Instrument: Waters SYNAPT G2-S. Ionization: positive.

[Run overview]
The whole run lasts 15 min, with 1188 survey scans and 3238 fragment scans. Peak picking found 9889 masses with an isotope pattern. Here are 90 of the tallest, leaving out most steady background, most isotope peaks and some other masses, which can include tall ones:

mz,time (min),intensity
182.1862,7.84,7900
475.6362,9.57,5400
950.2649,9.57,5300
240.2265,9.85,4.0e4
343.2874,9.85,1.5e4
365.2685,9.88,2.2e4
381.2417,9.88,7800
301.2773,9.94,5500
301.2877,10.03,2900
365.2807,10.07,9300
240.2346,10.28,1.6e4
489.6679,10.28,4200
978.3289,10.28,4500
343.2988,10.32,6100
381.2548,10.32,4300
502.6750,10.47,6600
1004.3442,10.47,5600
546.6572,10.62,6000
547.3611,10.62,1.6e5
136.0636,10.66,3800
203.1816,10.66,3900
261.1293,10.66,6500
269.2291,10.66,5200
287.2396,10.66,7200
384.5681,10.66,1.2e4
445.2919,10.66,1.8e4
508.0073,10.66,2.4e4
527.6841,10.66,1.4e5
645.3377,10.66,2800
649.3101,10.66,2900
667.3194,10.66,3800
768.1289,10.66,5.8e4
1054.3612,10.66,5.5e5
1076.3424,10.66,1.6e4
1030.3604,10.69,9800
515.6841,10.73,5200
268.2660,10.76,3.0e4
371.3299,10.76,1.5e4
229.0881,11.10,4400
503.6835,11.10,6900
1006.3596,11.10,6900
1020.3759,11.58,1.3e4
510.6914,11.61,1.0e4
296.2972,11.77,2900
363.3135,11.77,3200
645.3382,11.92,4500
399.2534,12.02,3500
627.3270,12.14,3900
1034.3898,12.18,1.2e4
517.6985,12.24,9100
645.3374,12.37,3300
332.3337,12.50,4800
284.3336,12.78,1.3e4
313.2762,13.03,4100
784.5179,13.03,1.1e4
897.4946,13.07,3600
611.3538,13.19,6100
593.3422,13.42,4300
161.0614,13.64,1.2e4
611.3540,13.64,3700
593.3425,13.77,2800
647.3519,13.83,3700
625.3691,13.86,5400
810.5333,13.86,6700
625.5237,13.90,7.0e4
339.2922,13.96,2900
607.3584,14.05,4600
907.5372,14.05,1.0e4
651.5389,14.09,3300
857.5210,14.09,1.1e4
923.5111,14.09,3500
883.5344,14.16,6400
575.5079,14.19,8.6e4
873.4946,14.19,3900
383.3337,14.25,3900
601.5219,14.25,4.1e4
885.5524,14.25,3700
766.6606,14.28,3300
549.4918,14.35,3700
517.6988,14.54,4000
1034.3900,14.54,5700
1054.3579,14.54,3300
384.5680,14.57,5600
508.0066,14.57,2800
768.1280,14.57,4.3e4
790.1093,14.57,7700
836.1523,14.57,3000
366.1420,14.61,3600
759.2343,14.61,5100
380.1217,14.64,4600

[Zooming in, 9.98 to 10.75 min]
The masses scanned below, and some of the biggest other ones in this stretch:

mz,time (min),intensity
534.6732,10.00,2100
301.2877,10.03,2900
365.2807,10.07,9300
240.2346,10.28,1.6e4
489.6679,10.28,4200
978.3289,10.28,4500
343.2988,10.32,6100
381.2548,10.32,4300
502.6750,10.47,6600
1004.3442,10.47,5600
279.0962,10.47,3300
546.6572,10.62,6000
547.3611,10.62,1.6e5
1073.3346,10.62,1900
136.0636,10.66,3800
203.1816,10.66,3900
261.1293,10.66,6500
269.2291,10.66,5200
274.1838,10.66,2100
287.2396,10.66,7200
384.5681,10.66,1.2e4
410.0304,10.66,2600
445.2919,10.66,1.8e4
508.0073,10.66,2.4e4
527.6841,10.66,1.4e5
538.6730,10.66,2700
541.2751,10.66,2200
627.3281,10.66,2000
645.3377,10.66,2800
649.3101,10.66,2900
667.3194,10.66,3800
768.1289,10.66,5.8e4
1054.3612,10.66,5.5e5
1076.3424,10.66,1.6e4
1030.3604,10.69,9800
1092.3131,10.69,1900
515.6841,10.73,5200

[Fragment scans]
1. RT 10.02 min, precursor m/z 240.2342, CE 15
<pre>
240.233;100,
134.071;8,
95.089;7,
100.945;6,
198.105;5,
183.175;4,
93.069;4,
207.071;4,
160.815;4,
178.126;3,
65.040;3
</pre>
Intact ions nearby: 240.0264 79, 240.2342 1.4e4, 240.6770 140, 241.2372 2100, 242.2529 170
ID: The ion is C15H30NO+. A better scan would help confirm this.

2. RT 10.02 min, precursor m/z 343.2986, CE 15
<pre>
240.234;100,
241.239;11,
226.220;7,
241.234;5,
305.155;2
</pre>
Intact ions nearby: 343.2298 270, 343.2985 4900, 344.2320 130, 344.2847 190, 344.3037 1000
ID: The ion is C19H39N2O3+. A better scan would help confirm this.

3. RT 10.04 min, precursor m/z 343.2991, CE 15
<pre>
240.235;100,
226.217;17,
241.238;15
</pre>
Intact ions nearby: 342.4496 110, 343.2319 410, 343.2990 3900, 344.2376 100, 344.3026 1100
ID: The ion is C19H39N2O3+. A better scan would help confirm this. Some main peaks are unassigned, so the spectrum may be mixed.

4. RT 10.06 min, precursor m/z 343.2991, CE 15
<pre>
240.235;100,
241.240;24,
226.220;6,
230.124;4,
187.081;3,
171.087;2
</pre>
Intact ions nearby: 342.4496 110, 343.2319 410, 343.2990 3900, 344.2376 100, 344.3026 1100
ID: The ion is C19H39N2O3+. A better scan would help confirm this. Some main peaks are unassigned, so the spectrum may be mixed.

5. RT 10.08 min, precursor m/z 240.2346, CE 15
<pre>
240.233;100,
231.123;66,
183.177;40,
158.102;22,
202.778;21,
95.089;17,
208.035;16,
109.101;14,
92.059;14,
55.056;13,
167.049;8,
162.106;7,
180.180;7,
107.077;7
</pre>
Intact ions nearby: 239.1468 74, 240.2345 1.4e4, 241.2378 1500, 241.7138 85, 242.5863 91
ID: No confident match or formula.

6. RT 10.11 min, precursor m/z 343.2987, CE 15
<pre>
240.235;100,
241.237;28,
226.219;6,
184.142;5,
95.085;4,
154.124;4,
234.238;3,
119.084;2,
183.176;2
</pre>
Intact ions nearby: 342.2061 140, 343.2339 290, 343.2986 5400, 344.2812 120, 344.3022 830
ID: The ion is C19H39N2O3+. A better scan would help confirm this. Some main peaks are unassigned, so the spectrum may be mixed.

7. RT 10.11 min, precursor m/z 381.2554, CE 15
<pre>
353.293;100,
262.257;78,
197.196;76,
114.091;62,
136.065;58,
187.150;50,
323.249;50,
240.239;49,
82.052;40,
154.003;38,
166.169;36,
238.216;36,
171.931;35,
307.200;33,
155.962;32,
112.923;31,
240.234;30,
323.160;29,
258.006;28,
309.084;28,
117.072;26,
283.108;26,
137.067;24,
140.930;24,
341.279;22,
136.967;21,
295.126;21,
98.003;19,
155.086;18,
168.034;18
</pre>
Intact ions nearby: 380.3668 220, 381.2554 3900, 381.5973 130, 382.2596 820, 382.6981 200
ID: Neutral losses: C2H8NO4P to 240.239, C2H8NO4P to 240.234.

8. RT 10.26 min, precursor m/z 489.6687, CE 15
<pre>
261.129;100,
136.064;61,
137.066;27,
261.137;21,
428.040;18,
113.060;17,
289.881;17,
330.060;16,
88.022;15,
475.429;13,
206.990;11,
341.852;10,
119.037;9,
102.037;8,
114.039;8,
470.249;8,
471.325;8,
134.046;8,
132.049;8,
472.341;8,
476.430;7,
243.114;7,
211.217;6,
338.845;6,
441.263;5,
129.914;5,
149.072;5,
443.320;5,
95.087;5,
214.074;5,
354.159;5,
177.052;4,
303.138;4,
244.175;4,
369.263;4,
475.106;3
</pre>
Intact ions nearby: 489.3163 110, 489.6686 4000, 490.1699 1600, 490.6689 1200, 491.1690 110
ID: Reads as multiply charged ion. This ion alone may not settle the call. (p = 0.90)

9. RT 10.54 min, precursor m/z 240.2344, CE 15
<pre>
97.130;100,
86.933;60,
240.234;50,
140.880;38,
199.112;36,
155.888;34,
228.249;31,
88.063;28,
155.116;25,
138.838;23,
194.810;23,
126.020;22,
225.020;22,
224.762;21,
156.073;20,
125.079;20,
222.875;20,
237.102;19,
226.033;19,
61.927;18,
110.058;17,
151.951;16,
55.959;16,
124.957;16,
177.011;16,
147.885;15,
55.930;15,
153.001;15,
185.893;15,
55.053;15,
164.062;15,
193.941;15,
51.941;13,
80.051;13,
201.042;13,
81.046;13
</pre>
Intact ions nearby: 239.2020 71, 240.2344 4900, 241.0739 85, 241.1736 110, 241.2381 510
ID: Not annotated.

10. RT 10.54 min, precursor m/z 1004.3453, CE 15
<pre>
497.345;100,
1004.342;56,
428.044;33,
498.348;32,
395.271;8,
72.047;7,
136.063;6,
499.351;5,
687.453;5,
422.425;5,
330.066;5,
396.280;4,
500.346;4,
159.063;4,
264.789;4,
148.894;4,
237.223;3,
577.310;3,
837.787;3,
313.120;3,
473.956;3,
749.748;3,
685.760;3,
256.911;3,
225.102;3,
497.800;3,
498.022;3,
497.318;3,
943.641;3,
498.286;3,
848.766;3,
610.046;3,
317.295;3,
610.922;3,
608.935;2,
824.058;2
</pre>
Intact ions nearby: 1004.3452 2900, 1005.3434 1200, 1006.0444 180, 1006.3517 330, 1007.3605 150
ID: Ion C37H65N7O17P3S+, likely [M+H]+ of C37H64N7O17P3S; structure open. (p = 0.89). Class: Fatty Acyls. A better scan would help confirm this.
Ranked candidates for C37H64N7O17P3S [M+H]+:
- hexadecenoyl-CoA, CCCCCCC=CCCCCCCCC(=O)SCCNC(=O)CCNC(=O)C(O)C(C)(C)COP(=O)(O)OP(=O)(O)OCC1OC(n2cnc3c(N)ncnc32)C(O)C1OP(=O)(O)O 0.15
- other 0.85

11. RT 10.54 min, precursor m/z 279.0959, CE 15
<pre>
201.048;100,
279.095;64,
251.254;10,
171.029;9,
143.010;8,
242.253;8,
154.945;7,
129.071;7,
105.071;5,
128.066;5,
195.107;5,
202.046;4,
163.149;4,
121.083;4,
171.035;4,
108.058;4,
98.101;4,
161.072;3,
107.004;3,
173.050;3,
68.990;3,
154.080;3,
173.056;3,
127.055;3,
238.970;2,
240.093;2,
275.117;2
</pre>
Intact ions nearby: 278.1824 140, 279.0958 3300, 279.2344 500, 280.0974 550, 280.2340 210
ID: The ion is C18H16OP+. A better scan would help confirm this.

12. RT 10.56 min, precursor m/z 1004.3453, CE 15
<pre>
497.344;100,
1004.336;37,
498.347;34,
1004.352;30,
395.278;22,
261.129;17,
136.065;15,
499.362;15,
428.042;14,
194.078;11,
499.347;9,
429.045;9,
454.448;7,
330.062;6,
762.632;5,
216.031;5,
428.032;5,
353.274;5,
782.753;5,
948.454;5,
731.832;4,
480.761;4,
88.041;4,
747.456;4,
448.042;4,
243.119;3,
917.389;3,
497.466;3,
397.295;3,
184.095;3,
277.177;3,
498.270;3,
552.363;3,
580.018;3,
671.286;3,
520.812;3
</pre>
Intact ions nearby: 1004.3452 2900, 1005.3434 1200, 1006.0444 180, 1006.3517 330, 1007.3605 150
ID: Ion C37H65N7O17P3S+, likely [M+H]+ of C37H64N7O17P3S; structure open. (p = 0.89). Class: Fatty Acyls. A better scan would help confirm this.
Ranked candidates for C37H64N7O17P3S [M+H]+:
- hexadecenoyl-CoA, CCCCCCC=CCCCCCCCC(=O)SCCNC(=O)CCNC(=O)C(O)C(C)(C)COP(=O)(O)OP(=O)(O)OCC1OC(n2cnc3c(N)ncnc32)C(O)C1OP(=O)(O)O 0.15
- other 0.85

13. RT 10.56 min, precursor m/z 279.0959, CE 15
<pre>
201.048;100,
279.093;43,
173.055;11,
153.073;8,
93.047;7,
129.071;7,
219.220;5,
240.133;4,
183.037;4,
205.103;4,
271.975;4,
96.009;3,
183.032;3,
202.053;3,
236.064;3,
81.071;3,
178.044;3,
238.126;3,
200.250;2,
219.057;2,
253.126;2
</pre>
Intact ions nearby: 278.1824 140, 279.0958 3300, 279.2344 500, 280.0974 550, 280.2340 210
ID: Tentative composition C18H16OP+. A better scan would help confirm this. Some main peaks are unassigned, so the spectrum may be mixed.

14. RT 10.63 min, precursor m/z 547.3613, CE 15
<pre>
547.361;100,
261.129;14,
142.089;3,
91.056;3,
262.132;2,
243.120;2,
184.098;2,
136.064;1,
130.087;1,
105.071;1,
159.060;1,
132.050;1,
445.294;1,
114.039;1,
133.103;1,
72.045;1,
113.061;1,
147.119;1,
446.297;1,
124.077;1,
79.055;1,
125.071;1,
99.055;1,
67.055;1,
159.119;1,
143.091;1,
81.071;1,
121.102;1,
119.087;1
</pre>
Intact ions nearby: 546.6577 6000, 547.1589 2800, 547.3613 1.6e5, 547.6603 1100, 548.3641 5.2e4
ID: No annotation.

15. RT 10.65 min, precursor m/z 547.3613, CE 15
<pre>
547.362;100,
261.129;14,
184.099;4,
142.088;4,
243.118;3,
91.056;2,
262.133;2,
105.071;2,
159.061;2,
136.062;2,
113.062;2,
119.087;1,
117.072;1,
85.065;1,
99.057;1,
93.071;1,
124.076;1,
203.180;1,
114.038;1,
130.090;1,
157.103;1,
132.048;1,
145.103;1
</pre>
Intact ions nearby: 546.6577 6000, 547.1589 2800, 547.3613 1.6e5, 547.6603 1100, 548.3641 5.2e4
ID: No confident match or formula.

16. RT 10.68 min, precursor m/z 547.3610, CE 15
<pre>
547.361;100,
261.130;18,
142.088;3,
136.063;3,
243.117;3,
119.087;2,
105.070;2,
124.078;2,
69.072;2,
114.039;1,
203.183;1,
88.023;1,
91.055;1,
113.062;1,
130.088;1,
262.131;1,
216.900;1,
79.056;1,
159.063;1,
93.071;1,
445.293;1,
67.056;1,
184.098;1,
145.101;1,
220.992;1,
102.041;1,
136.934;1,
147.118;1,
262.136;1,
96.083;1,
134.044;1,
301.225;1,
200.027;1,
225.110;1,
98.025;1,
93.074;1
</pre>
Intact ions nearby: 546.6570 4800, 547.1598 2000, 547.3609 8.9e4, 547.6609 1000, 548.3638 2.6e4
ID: Unknown.

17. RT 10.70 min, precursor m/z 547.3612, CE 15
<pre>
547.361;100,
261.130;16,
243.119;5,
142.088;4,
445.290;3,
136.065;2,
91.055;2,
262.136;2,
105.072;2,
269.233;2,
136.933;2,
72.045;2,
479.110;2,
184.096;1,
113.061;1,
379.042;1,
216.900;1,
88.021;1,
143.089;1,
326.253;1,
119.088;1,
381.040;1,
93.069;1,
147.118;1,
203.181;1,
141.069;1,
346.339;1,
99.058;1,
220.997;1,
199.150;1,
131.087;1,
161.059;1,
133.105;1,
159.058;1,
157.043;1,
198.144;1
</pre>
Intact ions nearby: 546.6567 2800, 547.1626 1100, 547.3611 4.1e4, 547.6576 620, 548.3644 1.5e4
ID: Unassigned.

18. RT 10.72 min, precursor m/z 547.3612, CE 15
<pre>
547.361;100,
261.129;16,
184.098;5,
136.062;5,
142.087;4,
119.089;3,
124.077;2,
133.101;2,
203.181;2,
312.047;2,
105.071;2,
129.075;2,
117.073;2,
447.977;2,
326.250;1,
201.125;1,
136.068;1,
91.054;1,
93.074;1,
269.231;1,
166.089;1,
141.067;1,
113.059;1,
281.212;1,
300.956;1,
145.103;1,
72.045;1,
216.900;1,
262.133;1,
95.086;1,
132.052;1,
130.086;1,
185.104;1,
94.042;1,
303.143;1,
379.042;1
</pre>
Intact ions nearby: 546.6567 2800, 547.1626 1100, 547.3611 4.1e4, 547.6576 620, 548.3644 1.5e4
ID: No confident match or formula.

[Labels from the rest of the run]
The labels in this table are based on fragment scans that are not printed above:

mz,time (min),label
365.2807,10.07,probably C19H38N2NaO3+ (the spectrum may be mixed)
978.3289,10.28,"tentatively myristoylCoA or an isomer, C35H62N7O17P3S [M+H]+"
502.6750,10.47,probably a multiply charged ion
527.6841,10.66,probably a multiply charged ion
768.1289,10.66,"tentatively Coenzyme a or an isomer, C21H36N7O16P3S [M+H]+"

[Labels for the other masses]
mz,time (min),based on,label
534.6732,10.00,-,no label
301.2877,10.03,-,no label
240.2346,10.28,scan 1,probably C15H30NO+
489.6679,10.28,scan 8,probably a multiply charged ion
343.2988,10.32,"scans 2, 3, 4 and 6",probably C19H39N2O3+
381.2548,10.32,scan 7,no label
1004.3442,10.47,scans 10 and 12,probably C37H64N7O17P3S [M+H]+
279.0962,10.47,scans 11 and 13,probably C18H16OP+
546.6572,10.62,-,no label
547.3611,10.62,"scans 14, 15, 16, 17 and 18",no label
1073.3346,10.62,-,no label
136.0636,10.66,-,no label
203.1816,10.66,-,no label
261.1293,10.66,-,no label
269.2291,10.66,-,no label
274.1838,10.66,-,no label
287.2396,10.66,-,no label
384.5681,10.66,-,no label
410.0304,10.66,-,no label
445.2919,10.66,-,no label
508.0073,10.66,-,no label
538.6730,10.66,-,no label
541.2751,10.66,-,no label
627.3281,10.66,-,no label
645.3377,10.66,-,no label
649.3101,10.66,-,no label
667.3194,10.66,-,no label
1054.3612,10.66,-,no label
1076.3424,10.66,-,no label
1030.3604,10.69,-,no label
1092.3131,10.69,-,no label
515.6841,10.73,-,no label